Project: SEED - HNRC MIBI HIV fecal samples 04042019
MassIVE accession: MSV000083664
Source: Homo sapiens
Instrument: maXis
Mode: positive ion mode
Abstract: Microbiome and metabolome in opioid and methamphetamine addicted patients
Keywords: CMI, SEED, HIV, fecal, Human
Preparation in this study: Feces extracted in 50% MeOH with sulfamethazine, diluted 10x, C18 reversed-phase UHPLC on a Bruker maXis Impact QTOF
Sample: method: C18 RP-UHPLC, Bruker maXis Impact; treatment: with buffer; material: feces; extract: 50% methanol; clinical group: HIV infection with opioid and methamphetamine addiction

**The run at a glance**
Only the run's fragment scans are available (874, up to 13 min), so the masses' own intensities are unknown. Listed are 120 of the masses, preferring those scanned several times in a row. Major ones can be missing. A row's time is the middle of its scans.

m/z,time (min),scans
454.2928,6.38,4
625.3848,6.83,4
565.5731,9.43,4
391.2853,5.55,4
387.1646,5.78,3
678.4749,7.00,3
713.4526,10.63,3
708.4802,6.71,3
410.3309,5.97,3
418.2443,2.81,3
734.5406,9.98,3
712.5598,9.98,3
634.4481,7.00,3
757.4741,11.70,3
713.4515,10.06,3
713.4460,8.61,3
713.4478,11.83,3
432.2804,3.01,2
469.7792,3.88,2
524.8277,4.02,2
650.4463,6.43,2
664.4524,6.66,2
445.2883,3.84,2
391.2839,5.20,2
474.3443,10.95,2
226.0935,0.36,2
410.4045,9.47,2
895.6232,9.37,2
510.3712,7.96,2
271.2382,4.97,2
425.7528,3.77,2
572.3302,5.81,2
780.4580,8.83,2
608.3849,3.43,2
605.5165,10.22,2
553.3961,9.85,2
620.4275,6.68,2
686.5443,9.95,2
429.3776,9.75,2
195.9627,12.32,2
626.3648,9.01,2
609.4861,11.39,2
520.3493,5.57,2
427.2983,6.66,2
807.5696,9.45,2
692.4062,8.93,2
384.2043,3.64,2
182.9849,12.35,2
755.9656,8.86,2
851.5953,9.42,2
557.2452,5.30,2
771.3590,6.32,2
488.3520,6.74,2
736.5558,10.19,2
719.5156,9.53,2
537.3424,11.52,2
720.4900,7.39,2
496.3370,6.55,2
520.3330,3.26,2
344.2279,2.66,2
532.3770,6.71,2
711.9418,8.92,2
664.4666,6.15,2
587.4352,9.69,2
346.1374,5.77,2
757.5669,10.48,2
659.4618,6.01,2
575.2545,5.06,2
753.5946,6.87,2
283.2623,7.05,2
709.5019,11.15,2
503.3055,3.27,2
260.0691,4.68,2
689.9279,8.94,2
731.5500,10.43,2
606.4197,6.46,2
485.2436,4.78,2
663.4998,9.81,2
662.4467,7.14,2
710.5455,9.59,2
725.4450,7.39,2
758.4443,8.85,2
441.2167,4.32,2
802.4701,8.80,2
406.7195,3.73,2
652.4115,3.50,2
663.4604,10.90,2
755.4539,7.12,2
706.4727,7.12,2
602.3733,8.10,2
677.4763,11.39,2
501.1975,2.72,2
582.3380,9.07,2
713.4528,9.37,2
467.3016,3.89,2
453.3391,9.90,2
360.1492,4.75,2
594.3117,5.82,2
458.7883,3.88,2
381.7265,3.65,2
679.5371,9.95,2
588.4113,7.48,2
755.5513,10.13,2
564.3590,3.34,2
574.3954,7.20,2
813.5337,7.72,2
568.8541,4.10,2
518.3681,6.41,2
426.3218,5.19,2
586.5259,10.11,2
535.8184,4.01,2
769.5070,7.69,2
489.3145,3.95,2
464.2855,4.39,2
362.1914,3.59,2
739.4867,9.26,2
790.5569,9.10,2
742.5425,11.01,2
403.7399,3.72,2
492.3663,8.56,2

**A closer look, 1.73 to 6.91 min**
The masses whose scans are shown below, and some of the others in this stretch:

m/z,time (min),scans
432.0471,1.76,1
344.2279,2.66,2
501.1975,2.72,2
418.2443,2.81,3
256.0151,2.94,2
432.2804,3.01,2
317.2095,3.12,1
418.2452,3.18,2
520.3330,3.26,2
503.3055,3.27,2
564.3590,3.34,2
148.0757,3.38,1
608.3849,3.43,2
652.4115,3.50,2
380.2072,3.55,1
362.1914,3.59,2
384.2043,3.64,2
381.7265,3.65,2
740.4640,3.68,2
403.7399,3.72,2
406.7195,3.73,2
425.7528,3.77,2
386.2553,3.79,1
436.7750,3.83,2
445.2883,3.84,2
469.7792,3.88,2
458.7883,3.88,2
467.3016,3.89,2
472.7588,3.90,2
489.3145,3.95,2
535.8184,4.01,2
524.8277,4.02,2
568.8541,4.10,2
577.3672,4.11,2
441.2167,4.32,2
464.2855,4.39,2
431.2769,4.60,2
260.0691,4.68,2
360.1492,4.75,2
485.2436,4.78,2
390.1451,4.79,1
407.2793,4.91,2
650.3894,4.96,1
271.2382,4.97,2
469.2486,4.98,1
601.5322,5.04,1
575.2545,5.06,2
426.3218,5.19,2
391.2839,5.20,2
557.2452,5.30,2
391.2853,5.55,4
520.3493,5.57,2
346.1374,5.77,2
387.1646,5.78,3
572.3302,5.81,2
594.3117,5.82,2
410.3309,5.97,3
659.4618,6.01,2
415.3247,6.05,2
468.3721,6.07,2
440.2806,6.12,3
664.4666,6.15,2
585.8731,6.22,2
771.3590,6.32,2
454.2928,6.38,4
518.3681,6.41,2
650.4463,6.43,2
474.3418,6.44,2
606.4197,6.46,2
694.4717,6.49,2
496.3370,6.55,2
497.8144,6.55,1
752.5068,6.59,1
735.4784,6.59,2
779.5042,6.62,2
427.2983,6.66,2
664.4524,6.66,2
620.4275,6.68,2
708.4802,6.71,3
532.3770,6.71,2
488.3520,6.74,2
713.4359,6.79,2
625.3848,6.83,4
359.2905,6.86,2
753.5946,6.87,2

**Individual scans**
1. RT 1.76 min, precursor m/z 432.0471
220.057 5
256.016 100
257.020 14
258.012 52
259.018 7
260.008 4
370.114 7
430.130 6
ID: Ion formula probably C15H16Cl2N5O6+.
Structure candidates, most likely first:
0.07 Nc1nnc(-c2cccc(Cl)c2Cl)c(NC2OC(C(=O)O)C(O)C(O)C2O)n1 as [M+H]+
0.04 Nc1nc(N)[n+](C2OC(C(=O)O)C(O)C(O)C2O)nc1-c1cccc(Cl)c1Cl as [M]+
0.89 not listed
Peaks:
220.057 C6H10N3O6+
256.016 C9H8Cl2N5+
260.008 C8H7ClN3O5+

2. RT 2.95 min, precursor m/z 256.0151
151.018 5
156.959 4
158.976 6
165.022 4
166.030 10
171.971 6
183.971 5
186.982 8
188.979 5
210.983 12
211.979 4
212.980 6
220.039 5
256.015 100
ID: [M+H]+ of lamotrigine (C9H7Cl2N5); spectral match. Nc1nnc(-c2cccc(Cl)c2Cl)c(N)n1. Compound class: Benzene and substituted derivatives.
Peaks:
165.022 C8H6ClN2+ (loss of CH2ClN3)
166.030 C8H7ClN2+•
171.971 C7H4Cl2N+ (loss of C2H4N4)
186.982 C7H5Cl2N2+ (loss of C2H3N3)
220.039 C9H7ClN5+ (loss of HCl)
256.015 C9H8Cl2N5+ (precursor)

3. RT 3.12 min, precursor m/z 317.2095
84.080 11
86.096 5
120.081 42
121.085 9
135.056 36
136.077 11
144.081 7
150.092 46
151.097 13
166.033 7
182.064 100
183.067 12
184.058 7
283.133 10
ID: Small ions: 84.080 C5H10N+. No confident formula. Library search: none.

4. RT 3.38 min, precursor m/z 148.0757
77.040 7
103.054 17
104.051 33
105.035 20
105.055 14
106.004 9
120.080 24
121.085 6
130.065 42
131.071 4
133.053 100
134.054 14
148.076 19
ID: Ion formula probably C9H10NO+. May be an in-source fragment.
Peaks:
103.054 C8H7+ (loss of CH3NO)
120.080 C8H10N+ (loss of CO)
130.065 C9H8N+ (loss of H2O)
133.053 C8H7NO+•
148.076 C9H10NO+ (precursor)

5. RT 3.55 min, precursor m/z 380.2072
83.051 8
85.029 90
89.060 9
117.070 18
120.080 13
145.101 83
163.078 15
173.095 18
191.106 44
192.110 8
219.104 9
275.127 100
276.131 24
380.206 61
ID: C20H30NO6+; most likely C20H29NO6 as [M+H]+. No structure assigned. Likely class: Fatty Acyls.
Structure candidates for C20H29NO6 [M+H]+, most likely first:
0.12 CC(Cc1ccc(C(C)C(=O)O)cc1)C(=O)OC(CC(=O)[O-])C[N+](C)(C)C (in silico)
0.06 CC(Cc1ccc(C(C)C(=O)OC(CC(=O)[O-])C[N+](C)(C)C)cc1)C(=O)O (in silico)
0.82 not listed
Peaks:
85.029 C4H5O2+
89.060 C4H9O2+
117.070 C9H9+
120.080 C8H10N+
145.101 C11H13+
173.095 C12H13O+
191.106 C12H15O2+
275.127 C16H19O4+
380.206 C20H30NO6+ (precursor)

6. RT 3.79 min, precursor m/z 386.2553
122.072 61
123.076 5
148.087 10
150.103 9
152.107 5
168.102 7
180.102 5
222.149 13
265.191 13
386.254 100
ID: C21H31N5O2, seen as [M+H]+. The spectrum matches buspirone, C1(=O)CC2(CCCC2)CC(=O)N1CCCCN1CCN(c2ncccn2)CC1 (MSI level 2). Compound class: Diazinanes.
Peaks:
122.072 C6H8N3+
148.087 C8H10N3+
150.103 C8H12N3+
152.107 C9H14NO+
168.102 C9H14NO2+ from *N1C(=O)CC2(CCCC2)CC1=O
180.102 C10H14NO2+ from *CN1C(=O)CC2(CCCC2)CC1=O
222.149 C13H20NO2+ from *CCCCN1C(=O)CC2(CCCC2)CC1=O
265.191 C15H25N2O2+
386.254 C21H32N5O2+ (precursor)

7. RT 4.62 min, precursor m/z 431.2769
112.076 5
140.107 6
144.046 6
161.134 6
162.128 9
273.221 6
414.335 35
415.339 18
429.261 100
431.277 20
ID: Ion formula probably C24H40NaO5+. This ion alone may not settle the call.

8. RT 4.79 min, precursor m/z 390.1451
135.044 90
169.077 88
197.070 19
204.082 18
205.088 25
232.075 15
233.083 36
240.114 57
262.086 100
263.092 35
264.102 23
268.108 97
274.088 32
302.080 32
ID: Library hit: Tadalafil; C22H19N3O4; [M+H]+; c1cccc2[nH]c3c(c12)CC1C(=O)N(C)CC(=O)N1C3c1ccc2c(c1)OCO2. Belongs to Indoles and derivatives.
Peaks:
135.044 C8H7O2+
169.077 C11H9N2+
197.070 C12H9N2O+
204.082 C15H10N+
232.075 C16H10NO+
233.083 C16H11NO+•
240.114 C14H14N3O+
262.086 C17H12NO2+
264.102 C17H14NO2+
268.108 C15H14N3O2+ from *C1c2[nH]c3ccccc3c2CC2C(=O)N(C)CC(=O)N21

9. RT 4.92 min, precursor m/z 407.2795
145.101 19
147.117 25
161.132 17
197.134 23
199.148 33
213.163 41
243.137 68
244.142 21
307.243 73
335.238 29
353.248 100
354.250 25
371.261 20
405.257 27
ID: [M+H]+ of C24H38O5, probably 3-alpha-7-beta-12-keto, CC(CCC(=O)O)C1CCC2C3C(O)CC4CC(O)CCC4(C)C3CC(=O)C12C. Likely class: Steroids and steroid derivatives.
Structure candidates for C24H38O5 [M+H]+, most likely first:
0.80 3-alpha-7-beta-12-keto, CC(CCC(=O)O)C1CCC2C3C(O)CC4CC(O)CCC4(C)C3CC(=O)C12C
0.03 CC(CCC(=O)O)C1CC(=O)C2C3CCC4CC(O)CCC4(C)C3CC(O)C12C
0.17 not listed
Peaks:
145.101 C11H13+
147.117 C11H15+
161.132 C12H17+
199.148 C15H19+
213.163 C16H21+
307.243 C23H31+
335.238 C24H31O+
353.248 C24H33O2+ (loss of 3 H2O)

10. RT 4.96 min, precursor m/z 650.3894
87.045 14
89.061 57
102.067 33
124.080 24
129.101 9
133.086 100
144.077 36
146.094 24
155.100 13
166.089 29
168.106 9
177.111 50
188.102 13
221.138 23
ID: Small ions: 87.045 C4H7O2+. No confident formula. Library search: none.

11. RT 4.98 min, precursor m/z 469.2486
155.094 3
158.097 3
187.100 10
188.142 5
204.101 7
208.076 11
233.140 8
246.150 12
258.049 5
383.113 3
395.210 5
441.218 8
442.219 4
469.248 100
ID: Losses from the precursor: C2H4 to 441.218. Small ions: 158.097 C11H12N+. No confident formula. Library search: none.

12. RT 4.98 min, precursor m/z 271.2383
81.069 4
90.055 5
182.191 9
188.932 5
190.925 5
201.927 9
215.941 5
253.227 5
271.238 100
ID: Ion formula probably C15H31N2O2+. A better scan would help confirm this.

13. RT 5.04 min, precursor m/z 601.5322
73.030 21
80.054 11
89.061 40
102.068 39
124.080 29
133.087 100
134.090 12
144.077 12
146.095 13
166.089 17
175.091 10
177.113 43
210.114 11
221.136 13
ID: Small ions: 144.077 C5H10N3O2+, 133.087 C6H13O3+. Often a marker: 133.087 (polyethylene glycol unit); isomers are possible. No confident formula. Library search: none.

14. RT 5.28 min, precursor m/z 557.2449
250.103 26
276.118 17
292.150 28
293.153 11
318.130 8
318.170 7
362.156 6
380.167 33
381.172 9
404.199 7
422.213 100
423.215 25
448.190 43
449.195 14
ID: [M+H]+ of C33H33FN2O5; a weak lead is O-Hydroxyatorvastatin lactone, CC(C)c1c(C(=O)Nc2ccccc2O)c(-c2ccccc2)c(-c2ccc(F)cc2)n1CCC1CC(O)CC(=O)O1 or something close to it. Likely class: Pyrroles.
Structure candidates for C33H33FN2O5 [M+H]+, most likely first:
0.15 O-Hydroxyatorvastatin lactone, CC(C)c1c(C(=O)Nc2ccccc2O)c(-c2ccccc2)c(-c2ccc(F)cc2)n1CCC1CC(O)CC(=O)O1
0.09 P-Hydroxyatorvastatin lactone, CC(C)c1c(C(=O)Nc2ccc(O)cc2)c(-c2ccccc2)c(-c2ccc(F)cc2)n1CCC1CC(O)CC(=O)O1
0.76 not listed
Peaks:
250.103 C17H13FN+
276.118 C19H15FN+
292.150 C20H19FN+
318.130 C21H17FNO+
318.170 C18H24NO4+
362.156 C23H21FNO2+
380.167 C23H23FNO3+
448.190 C30H26NO3+

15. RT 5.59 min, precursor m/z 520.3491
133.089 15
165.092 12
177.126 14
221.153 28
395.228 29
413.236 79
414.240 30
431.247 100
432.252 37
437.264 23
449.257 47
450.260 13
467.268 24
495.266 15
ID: Ion formula C26H50NO9+; adduct and structure open. A better scan would help confirm this. Some main peaks are unassigned, so the spectrum may be mixed.

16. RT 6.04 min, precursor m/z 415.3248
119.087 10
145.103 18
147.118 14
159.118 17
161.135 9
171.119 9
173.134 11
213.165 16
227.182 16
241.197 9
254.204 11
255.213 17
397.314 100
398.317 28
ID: Losses from the precursor: H2O to 397.314. No confident formula. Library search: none.

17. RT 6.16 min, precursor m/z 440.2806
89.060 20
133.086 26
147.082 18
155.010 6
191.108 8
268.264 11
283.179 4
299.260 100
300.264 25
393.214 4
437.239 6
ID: Ion formula probably C21H40N2NaO6+. What was isolated is the M+1 isotope of that ion.

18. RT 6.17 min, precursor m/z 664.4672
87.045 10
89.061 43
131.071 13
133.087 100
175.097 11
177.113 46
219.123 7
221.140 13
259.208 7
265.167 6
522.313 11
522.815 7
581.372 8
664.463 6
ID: Ion formula probably C34H66NO11+.
Structure candidates for C34H62O11 [M+NH4]+, most likely first:
0.35 Oxtoxynol-10, CC(C)(C)CC(C)(C)c1ccc(OCCOCCOCCOCCOCCOCCOCCOCCOCCOCCO)cc1
0.08 CCCCCCCCc1ccc(OCCOCCOCCOCCOCCOCCOCCOCCOCCOCCO)cc1
0.06 CCCCCCCCc1ccccc1OCCOCCOCCOCCOCCOCCOCCOCCOCCOCCO
0.06 CC(C)(C)c1ccc(OCCOCCOCCOCCOCCOCCOCCOCCOCCOCCO)c(C(C)(C)C)c1
0.05 CCCCCC(C)(C)c1ccc(OCCOCCOCCOCCOCCOCCOCCOCCOCCOCCO)cc1
0.40 not listed
Peaks:
131.071 C6H11O3+
133.087 C6H13O3+
175.097 C8H15O4+
177.113 C8H17O4+
219.123 C10H19O5+
221.140 C13H19NO2+•
664.463 C34H66NO11+ (precursor)

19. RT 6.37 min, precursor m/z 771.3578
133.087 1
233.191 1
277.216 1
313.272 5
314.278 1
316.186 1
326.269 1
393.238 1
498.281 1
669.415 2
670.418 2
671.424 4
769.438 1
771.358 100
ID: Small ions: 133.087 C6H13O3+. Often a marker: 133.087 (polyethylene glycol unit); isomers are possible. No confident formula. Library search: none.

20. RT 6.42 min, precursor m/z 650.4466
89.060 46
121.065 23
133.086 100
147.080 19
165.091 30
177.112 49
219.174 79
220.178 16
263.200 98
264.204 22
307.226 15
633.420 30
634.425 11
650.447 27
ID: [M+NH4]+ of C33H60O11; a weak lead is CCCCCCCCOc1ccc(COCCOCCOCCOCCOCCOCCOCCOCCOCCO)cc1 or something close to it. Likely class: Benzene and substituted derivatives.
Peaks:
89.060 C4H9O2+
121.065 C8H9O+
133.086 C6H13O3+
147.080 C10H11O+
165.091 C10H13O2+
177.112 C8H17O4+
219.174 C15H23O+
263.200 C17H27O2+
633.420 C33H61O11+ (loss of NH3)
650.447 C33H64NO11+ (precursor)

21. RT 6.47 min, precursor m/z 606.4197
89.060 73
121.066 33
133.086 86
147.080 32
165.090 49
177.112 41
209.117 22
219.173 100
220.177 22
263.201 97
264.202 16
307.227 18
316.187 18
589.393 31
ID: C31H60NO10+; most likely C31H56O10 as [M+NH4]+. No structure assigned.
Structure candidates for C31H56O10 [M+NH4]+, most likely first:
0.11 CCCCCCCc1ccc(OCCOCCOCCOCCOCCOCCOCCOCCOCCO)cc1 (in silico)
0.06 CC(C)CC(C)(C)c1ccc(OCCOCCOCCOCCOCCOCCOCCOCCOCCO)cc1 (in silico)
0.83 not listed
Peaks:
89.060 C4H9O2+
121.066 C8H9O+
133.086 C6H13O3+
147.080 C10H11O+
177.112 C8H17O4+
209.117 C12H17O3+
263.201 C17H27O2+
307.227 C19H31O3+
589.393 C31H57O10+ (loss of NH3)

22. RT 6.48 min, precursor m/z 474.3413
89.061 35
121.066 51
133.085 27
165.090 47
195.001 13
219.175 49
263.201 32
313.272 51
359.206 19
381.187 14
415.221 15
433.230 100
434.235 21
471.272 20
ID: Ion formula probably C25H48NO7+. A better scan would help confirm this.

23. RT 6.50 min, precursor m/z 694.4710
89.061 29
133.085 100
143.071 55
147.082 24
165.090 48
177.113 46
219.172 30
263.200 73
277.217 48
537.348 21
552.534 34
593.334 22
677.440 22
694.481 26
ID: Ion formula C35H68NO12+; adduct and structure open. A better scan would help confirm this.

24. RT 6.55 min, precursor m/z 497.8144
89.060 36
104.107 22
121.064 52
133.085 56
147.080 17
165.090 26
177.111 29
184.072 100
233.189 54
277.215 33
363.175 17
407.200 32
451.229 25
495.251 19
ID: Small ions: 104.107 C5H14NO+, 89.060 C4H9O2+. Often a marker: 104.107 (choline), 89.060 (polyethylene glycol unit); isomers are possible. No confident formula. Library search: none.

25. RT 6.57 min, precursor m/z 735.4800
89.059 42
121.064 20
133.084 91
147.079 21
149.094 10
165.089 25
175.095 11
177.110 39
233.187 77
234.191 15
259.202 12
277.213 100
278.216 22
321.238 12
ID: Small ions: 89.059 C4H9O2+. Often a marker: 89.059 (polyethylene glycol unit); isomers are possible. No confident formula. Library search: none.

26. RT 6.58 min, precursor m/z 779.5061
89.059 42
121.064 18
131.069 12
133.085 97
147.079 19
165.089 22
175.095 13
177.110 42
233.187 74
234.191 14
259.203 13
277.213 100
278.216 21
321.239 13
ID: Small ions: 89.059 C4H9O2+. Often a marker: 89.059 (polyethylene glycol unit); isomers are possible. No confident formula. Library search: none.

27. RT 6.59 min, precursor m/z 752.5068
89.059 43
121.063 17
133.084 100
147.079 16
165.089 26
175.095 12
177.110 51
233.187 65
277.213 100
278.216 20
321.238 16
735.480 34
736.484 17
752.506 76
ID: Losses from the precursor: NH3 to 735.480. Small ions: 89.059 C4H9O2+. Often a marker: 89.059 (polyethylene glycol unit); isomers are possible. No confident formula. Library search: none.

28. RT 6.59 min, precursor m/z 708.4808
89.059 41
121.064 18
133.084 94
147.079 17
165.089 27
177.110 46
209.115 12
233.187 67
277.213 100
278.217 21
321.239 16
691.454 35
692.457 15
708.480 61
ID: Losses from the precursor: NH3 to 691.454. Small ions: 89.059 C4H9O2+. Often a marker: 89.059 (polyethylene glycol unit); isomers are possible. No confident formula. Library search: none.

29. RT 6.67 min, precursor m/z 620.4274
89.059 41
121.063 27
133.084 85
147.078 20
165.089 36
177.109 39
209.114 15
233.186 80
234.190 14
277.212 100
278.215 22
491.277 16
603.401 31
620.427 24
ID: Losses from the precursor: NH3 to 603.401. No confident formula. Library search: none.

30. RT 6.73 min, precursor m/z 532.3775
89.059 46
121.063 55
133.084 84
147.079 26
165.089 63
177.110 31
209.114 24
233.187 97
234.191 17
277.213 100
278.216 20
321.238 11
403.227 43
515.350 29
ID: Losses from the precursor: NH3 to 515.350. Small ions: 89.059 C4H9O2+. Often a marker: 89.059 (polyethylene glycol unit); isomers are possible. No confident formula. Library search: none.

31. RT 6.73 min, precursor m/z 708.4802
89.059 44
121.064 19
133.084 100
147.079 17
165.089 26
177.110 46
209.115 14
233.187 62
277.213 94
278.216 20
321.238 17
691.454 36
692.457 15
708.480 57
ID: Losses from the precursor: NH3 to 691.454. Small ions: 89.059 C4H9O2+. Often a marker: 89.059 (polyethylene glycol unit); isomers are possible. No confident formula. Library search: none.

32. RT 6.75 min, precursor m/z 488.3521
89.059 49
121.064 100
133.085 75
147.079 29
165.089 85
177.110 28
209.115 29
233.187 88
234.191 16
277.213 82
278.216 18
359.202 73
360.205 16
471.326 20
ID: Losses from the precursor: NH3 to 471.326. Small ions: 89.059 C4H9O2+. Often a marker: 89.059 (polyethylene glycol unit); isomers are possible. No confident formula. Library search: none.

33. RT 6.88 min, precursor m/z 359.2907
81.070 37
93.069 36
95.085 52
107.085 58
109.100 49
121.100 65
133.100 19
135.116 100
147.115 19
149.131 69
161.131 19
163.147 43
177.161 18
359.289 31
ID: Small ions: 95.085 C7H11+, 93.069 C7H9+, 81.070 C6H9+. No confident formula. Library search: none.

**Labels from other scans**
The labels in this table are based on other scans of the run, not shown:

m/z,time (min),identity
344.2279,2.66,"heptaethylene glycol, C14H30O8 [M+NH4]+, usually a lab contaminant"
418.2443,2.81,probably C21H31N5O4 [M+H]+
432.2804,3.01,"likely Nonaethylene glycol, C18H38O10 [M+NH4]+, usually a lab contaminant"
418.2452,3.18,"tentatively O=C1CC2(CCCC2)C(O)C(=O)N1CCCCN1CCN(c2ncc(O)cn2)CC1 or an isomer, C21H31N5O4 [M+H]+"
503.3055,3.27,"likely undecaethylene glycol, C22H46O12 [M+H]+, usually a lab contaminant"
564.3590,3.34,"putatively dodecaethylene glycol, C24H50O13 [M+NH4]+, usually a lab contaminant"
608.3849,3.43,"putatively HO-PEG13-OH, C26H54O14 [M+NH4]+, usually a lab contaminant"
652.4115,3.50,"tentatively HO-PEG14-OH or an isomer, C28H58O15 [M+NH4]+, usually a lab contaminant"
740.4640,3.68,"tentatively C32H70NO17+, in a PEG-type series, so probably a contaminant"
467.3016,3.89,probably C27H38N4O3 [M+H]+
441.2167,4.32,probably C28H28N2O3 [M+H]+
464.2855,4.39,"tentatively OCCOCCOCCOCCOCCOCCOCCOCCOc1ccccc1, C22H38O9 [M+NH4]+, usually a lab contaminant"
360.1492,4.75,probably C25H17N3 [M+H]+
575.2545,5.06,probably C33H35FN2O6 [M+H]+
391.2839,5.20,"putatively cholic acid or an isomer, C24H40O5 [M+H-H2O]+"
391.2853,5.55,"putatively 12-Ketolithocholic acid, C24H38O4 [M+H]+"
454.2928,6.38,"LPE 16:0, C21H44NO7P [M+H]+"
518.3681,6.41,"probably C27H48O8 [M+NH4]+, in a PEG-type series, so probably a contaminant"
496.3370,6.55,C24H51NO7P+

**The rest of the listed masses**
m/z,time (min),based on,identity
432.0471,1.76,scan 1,tentatively C15H16Cl2N5O6+
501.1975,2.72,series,"probably an ethoxylated polymer, in a series 44.026 Da apart in neutral mass"
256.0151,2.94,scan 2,"putatively lamotrigine, C9H7Cl2N5 [M+H]+"
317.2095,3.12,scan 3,unassigned
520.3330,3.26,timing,"probably [M+NH4]+ of the molecule that gives 503.3055 (likely undecaethylene glycol), usually a lab contaminant"
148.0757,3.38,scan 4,tentatively C9H10NO+
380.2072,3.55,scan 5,probably C20H29NO6 [M+H]+
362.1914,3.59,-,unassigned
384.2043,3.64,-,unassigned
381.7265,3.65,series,"probably an ethoxylated polymer, in a series 44.026 Da apart in neutral mass"
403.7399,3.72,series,"probably an ethoxylated polymer, in a series 44.026 Da apart in neutral mass"
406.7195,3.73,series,"probably an ethoxylated polymer, in a series 44.026 Da apart in neutral mass"
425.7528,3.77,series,"probably an ethoxylated polymer, in a series 44.026 Da apart in neutral mass"
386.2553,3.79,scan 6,"putatively buspirone, C21H31N5O2 [M+H]+"
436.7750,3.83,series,"probably an ethoxylated polymer, in a series 44.026 Da apart in neutral mass"
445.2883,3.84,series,"probably an ethoxylated polymer, in a series 44.026 Da apart in neutral mass"
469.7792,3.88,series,"probably an ethoxylated polymer, in a series 44.026 Da apart in neutral mass"
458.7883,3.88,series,"probably an ethoxylated polymer, in a series 44.026 Da apart in neutral mass"
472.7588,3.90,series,"probably an ethoxylated polymer, in a series 44.026 Da apart in neutral mass"
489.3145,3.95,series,"probably an ethoxylated polymer, in a series 44.026 Da apart in neutral mass"
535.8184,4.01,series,"probably an ethoxylated polymer, in a series 44.026 Da apart in neutral mass"
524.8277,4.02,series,"probably an ethoxylated polymer, in a series 44.026 Da apart in neutral mass"
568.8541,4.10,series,"probably an ethoxylated polymer, in a series 44.026 Da apart in neutral mass"
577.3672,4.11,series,"probably an ethoxylated polymer, in a series 44.026 Da apart in neutral mass"
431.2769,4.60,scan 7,tentatively C24H40NaO5+
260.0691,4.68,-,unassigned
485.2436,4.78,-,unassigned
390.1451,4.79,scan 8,"putatively Tadalafil, C22H19N3O4 [M+H]+"
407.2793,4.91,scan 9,"likely 3-alpha-7-beta-12-keto, C24H38O5 [M+H]+"
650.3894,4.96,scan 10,unassigned
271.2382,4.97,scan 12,tentatively C15H31N2O2+
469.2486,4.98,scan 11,unassigned
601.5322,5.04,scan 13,unassigned
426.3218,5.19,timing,probably [M+NH4]+ of the molecule that gives 391.2839 (putatively cholic acid or an isomer)
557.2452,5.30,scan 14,"tentatively O-Hydroxyatorvastatin lactone or an isomer, C33H33FN2O5 [M+H]+"
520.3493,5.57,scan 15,"probably C26H50NO9+ (the spectrum may be mixed), in a PEG-type series, so probably a contaminant"
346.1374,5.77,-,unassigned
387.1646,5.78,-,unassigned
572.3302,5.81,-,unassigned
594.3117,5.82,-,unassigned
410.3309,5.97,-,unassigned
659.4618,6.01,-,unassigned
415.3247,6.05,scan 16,unassigned
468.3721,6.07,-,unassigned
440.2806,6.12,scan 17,perhaps an isotope peak of C21H40N2NaO6+
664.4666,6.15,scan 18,tentatively C34H66NO11+
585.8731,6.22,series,"probably an ethoxylated polymer, in a series 44.026 Da apart in neutral mass"
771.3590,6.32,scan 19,unassigned
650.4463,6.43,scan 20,"tentatively CCCCCCCCOc1ccc(COCCOCCOCCOCCOCCOCCOCCOCCOCCO)cc1 or an isomer, C33H60O11 [M+NH4]+, usually a lab contaminant"
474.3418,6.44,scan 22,"tentatively C25H48NO7+, in a PEG-type series, so probably a contaminant"
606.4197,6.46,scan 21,"probably C31H56O10 [M+NH4]+, in a PEG-type series, so probably a contaminant"
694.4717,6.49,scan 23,"probably C35H68NO12+, in a PEG-type series, so probably a contaminant"
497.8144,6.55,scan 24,unassigned
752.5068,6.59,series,"probably an ethoxylated polymer, in a series 44.026 Da apart in neutral mass"
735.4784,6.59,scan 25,unassigned
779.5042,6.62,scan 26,unassigned
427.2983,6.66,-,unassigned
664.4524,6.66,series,"probably an ethoxylated polymer, in a series 44.026 Da apart in neutral mass"
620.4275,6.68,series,"probably an ethoxylated polymer, in a series 44.026 Da apart in neutral mass"
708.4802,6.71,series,"probably an ethoxylated polymer, in a series 44.026 Da apart in neutral mass"
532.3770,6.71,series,"probably an ethoxylated polymer, in a series 44.026 Da apart in neutral mass"
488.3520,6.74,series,"probably an ethoxylated polymer, in a series 44.026 Da apart in neutral mass"
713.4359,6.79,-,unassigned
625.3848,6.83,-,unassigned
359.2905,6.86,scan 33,unassigned
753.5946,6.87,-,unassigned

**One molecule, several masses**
- At 3.27 min, 2 masses probably come from one molecule, likely undecaethylene glycol (C22H46O12), usually a lab contaminant: 503.3055 [M+H]+ and 520.3330 [M+NH4]+.
- At 5.20 min, 2 masses probably come from one molecule, putatively cholic acid or an isomer (C24H40O5): 391.2839 [M+H-H2O]+ and 426.3218 [M+NH4]+.